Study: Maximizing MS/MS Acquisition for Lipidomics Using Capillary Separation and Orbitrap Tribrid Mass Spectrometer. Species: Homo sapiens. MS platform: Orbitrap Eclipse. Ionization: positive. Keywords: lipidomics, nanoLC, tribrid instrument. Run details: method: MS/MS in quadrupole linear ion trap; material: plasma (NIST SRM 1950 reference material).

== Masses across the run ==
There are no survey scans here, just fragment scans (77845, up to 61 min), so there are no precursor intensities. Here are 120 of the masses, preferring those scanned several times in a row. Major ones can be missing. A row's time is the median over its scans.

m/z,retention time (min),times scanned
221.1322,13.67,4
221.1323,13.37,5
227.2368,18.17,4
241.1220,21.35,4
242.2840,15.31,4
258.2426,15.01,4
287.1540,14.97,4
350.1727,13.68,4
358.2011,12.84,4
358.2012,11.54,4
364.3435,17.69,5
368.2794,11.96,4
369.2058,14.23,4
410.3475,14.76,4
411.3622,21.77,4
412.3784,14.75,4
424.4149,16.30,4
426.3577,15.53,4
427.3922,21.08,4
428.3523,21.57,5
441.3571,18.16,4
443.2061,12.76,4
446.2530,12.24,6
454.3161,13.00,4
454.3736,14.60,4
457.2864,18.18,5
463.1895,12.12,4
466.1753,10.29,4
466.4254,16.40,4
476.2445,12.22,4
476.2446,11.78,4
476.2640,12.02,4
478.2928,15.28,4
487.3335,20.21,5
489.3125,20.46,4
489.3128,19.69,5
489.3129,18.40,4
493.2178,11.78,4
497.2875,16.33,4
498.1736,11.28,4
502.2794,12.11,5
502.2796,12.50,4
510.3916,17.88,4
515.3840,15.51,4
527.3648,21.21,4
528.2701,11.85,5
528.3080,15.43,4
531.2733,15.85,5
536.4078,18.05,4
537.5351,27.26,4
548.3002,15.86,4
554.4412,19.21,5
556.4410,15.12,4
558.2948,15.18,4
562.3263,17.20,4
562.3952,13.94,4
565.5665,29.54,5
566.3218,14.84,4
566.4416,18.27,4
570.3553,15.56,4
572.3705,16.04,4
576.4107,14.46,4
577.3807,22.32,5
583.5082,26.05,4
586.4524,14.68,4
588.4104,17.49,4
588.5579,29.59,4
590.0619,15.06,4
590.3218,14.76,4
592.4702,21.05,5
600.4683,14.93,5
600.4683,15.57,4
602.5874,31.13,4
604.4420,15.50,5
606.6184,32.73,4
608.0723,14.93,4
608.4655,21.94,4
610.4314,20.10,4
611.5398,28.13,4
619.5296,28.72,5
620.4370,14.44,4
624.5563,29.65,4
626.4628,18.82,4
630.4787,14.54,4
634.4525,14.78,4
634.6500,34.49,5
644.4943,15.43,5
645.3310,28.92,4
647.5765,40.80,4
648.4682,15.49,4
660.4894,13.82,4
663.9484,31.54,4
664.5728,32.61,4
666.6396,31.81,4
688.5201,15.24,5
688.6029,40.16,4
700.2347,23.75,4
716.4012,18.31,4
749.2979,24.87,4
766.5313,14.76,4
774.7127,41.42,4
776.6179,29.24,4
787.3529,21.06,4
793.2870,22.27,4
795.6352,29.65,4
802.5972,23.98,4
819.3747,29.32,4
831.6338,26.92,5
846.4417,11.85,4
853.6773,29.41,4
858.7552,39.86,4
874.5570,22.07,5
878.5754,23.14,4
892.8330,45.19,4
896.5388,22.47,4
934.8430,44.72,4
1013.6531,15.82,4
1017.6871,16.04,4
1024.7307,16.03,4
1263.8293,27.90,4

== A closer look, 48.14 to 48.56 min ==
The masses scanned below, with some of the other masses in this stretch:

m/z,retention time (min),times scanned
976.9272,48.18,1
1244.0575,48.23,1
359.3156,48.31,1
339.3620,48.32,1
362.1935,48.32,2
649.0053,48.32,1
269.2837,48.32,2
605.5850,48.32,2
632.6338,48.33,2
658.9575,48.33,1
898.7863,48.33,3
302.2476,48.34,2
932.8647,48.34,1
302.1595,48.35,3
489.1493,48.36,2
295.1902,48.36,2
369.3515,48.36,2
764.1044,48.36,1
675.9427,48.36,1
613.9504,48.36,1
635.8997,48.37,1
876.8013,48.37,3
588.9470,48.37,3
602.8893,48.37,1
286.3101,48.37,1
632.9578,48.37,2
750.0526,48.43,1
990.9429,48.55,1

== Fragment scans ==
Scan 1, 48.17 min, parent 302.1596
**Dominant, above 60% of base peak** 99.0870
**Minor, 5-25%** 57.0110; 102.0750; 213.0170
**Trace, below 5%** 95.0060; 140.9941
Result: Ion formula probably C14H24NO6+. This scan alone may not settle the call. Much of the strong signal is not assigned to this ion.

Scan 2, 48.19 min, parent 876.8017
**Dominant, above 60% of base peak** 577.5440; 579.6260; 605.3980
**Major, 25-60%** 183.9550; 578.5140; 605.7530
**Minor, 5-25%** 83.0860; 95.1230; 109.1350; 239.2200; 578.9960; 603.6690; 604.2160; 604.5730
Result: Ion formula probably C55H106NO6+.

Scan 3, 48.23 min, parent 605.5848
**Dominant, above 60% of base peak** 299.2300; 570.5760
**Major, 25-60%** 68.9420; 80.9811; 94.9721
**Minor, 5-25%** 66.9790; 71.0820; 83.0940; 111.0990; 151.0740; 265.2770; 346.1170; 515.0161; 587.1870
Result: Unassigned.

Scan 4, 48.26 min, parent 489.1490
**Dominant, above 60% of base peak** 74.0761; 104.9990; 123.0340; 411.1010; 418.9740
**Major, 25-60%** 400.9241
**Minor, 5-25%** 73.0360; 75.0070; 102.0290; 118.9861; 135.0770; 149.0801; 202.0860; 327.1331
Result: Neutral losses: C6H6 to 411.1010.

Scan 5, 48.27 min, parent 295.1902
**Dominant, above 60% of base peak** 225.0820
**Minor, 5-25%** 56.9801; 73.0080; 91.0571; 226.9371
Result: Reads as siloxane background ion. This scan alone may not settle the call. Confidence 0.93.

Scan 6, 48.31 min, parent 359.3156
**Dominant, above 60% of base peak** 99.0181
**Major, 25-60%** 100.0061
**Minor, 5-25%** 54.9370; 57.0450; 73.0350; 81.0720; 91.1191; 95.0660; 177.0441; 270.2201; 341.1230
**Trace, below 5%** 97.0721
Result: Not annotated.

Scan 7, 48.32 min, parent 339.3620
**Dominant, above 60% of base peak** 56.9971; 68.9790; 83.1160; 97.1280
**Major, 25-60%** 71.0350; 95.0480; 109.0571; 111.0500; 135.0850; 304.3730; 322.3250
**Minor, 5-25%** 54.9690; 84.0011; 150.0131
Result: No confident match or formula.

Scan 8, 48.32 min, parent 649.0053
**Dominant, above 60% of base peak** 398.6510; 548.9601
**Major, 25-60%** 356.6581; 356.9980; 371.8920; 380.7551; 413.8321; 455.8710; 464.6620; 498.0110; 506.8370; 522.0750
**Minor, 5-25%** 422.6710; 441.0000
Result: Reads as inorganic or metal-containing ion. Confidence 0.65.

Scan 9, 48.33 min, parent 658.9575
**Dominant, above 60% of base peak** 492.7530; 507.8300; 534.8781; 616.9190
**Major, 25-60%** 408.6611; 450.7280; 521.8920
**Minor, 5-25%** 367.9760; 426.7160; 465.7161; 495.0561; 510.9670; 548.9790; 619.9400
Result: Reads as inorganic or metal-containing ion. Confidence 0.65.

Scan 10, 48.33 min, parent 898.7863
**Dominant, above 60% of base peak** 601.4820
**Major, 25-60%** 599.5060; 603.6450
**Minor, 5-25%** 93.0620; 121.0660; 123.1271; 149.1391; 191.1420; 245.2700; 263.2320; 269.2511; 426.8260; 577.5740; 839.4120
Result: Ion formula probably C57H104NO6+.

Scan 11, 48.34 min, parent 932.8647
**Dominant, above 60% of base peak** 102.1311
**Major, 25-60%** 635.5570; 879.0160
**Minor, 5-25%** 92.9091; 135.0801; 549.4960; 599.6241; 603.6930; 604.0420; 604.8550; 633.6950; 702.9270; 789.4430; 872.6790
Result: Ion formula probably C59H114NO6+. Much of the strong signal is not assigned to this ion.

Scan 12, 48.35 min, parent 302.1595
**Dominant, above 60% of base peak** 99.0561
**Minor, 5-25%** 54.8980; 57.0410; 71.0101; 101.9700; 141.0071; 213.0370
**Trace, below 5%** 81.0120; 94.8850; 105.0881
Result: The ion is C14H24NO6+. This scan alone may not settle the call. Much of the strong signal is not assigned to this ion.

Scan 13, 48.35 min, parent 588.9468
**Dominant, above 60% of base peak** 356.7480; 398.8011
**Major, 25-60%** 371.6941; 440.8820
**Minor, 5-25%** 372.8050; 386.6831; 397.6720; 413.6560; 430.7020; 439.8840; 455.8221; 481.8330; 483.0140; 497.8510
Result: Reads as inorganic or metal-containing ion. Confidence 0.65.

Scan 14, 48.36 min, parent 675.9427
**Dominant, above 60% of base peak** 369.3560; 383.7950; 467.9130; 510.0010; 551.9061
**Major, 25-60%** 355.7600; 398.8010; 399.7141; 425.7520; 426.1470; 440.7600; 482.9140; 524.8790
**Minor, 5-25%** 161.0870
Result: Reads as inorganic or metal-containing ion. Confidence 0.65.

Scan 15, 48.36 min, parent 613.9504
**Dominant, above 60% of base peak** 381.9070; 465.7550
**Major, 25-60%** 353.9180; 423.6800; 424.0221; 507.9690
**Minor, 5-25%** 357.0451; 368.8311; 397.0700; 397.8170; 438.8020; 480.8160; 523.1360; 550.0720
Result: Reads as inorganic or metal-containing ion. Confidence 0.65.

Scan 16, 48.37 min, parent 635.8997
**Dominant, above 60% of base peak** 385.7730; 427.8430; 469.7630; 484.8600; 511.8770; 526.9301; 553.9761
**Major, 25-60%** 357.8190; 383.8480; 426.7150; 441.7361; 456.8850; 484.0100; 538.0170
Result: Reads as inorganic or metal-containing ion. Confidence 0.65.

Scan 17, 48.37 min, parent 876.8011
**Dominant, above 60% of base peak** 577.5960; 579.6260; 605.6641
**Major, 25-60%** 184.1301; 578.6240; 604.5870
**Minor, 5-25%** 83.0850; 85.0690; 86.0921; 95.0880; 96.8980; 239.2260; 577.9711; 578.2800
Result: Ion formula probably C55H106NO6+.

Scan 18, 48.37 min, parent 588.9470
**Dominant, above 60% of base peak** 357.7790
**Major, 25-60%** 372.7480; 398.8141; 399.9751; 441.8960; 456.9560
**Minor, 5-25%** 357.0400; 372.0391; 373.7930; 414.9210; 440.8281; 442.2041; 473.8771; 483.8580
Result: Reads as inorganic or metal-containing ion. Confidence 0.65.

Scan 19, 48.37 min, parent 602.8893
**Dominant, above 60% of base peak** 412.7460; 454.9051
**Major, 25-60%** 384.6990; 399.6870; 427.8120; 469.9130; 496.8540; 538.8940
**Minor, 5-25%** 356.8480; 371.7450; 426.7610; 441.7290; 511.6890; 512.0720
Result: Reads as inorganic or metal-containing ion. Confidence 0.65.

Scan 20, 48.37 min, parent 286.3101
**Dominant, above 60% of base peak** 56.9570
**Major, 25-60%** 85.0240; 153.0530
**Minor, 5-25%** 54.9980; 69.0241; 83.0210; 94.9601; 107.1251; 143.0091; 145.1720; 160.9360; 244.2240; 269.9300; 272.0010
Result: No annotation.

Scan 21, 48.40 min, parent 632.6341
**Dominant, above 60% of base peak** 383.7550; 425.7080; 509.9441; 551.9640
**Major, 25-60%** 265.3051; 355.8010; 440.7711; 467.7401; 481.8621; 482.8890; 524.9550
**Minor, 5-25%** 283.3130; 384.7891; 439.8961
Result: Reads as inorganic or metal-containing ion. Confidence 0.65.

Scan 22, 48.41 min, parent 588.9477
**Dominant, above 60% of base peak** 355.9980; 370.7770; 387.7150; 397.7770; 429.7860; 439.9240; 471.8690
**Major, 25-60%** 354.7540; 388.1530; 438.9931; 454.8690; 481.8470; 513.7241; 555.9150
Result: Reads as inorganic or metal-containing ion. Confidence 0.65.

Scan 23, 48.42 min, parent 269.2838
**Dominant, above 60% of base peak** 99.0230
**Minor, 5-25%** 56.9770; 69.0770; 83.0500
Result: Ion formula probably C18H37O+.

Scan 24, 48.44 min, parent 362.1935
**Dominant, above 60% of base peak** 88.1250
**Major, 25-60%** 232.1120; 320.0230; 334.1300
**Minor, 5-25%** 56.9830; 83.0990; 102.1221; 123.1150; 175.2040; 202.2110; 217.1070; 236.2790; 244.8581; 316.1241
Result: Ion formula probably C18H29NNaO5+. Another ion of the same compound would help confirm this.

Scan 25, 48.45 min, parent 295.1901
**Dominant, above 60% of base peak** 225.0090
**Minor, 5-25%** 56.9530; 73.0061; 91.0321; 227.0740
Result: Reads as siloxane background ion. This scan alone may not settle the call. Confidence 0.93.

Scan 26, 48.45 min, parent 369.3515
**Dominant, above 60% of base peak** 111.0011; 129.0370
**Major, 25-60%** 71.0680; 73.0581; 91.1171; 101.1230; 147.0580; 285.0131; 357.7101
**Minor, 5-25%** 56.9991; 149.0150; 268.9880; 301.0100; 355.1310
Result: Ion formula probably C27H45+. Possibly formed in the source. Much of the strong signal is not assigned to this ion.

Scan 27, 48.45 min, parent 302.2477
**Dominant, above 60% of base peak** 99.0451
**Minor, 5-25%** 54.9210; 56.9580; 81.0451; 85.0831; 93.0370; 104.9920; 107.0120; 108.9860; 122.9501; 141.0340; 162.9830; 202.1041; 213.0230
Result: Ion formula probably C20H32NO+. Much of the strong signal is not assigned to this ion.

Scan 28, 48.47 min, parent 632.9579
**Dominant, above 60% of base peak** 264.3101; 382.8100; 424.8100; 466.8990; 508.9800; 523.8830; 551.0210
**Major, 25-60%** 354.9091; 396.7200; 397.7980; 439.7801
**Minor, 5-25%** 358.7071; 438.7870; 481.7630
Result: Reads as inorganic or metal-containing ion. Confidence 0.65.

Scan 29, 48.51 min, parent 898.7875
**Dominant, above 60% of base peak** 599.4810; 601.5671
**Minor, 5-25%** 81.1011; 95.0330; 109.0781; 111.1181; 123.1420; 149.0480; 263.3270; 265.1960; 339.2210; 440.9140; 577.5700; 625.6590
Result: Ion formula probably C55H105NNaO6+. Another ion of the same compound would help confirm this.

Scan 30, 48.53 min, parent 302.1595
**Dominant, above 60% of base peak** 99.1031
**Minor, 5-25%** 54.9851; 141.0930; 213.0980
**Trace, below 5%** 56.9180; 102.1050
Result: The ion is C14H24NO6+. This scan alone may not settle the call. Confidence 0.95.
Peak assignments: 213.0980 = C10H15NO4+•

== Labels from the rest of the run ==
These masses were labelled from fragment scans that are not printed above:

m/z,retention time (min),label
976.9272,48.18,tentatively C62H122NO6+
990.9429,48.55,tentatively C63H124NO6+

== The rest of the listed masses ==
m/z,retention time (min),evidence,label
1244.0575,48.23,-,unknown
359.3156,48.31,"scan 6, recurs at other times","unknown (perhaps background, or a peak's tail)"
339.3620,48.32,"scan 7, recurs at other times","unknown (perhaps background, or a peak's tail)"
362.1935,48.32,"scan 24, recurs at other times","tentatively C18H29NNaO5+ (perhaps background, or a peak's tail)"
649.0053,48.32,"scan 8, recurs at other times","probably an inorganic or metal-containing ion (perhaps background, or a peak's tail)"
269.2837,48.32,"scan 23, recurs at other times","tentatively C18H37O+ (perhaps background, or a peak's tail)"
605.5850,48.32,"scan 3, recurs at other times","unknown (perhaps background, or a peak's tail)"
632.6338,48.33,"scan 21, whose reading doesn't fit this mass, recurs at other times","unknown (perhaps background, or a peak's tail)"
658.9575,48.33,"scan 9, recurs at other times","probably an inorganic or metal-containing ion (perhaps background, or a peak's tail)"
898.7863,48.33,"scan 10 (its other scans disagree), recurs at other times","tentatively C57H104NO6+ (perhaps background, or a peak's tail)"
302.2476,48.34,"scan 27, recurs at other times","tentatively C20H32NO+ (the spectrum may be mixed) (perhaps background, or a peak's tail)"
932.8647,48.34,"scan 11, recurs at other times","tentatively C59H114NO6+ (the spectrum may be mixed) (perhaps background, or a peak's tail)"
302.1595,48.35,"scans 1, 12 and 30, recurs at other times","tentatively C14H24NO6+ (the spectrum may be mixed) (perhaps background, or a peak's tail)"
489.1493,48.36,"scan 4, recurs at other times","unknown (perhaps background, or a peak's tail)"
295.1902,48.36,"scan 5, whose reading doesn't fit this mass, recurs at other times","unknown (perhaps background, or a peak's tail)"
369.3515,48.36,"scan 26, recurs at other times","tentatively C27H45+ (the spectrum may be mixed) (perhaps background, or a peak's tail)"
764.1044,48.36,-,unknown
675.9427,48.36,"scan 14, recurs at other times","probably an inorganic or metal-containing ion (perhaps background, or a peak's tail)"
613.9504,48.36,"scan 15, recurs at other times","probably an inorganic or metal-containing ion (perhaps background, or a peak's tail)"
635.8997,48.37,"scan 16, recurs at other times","probably an inorganic or metal-containing ion (perhaps background, or a peak's tail)"
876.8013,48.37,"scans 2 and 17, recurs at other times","tentatively C55H106NO6+ (perhaps background, or a peak's tail)"
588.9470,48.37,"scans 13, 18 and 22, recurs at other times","probably an inorganic or metal-containing ion (perhaps background, or a peak's tail)"
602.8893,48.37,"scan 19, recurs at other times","probably an inorganic or metal-containing ion (perhaps background, or a peak's tail)"
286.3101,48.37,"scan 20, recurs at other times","unknown (perhaps background, or a peak's tail)"
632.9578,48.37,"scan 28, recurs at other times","probably an inorganic or metal-containing ion (perhaps background, or a peak's tail)"
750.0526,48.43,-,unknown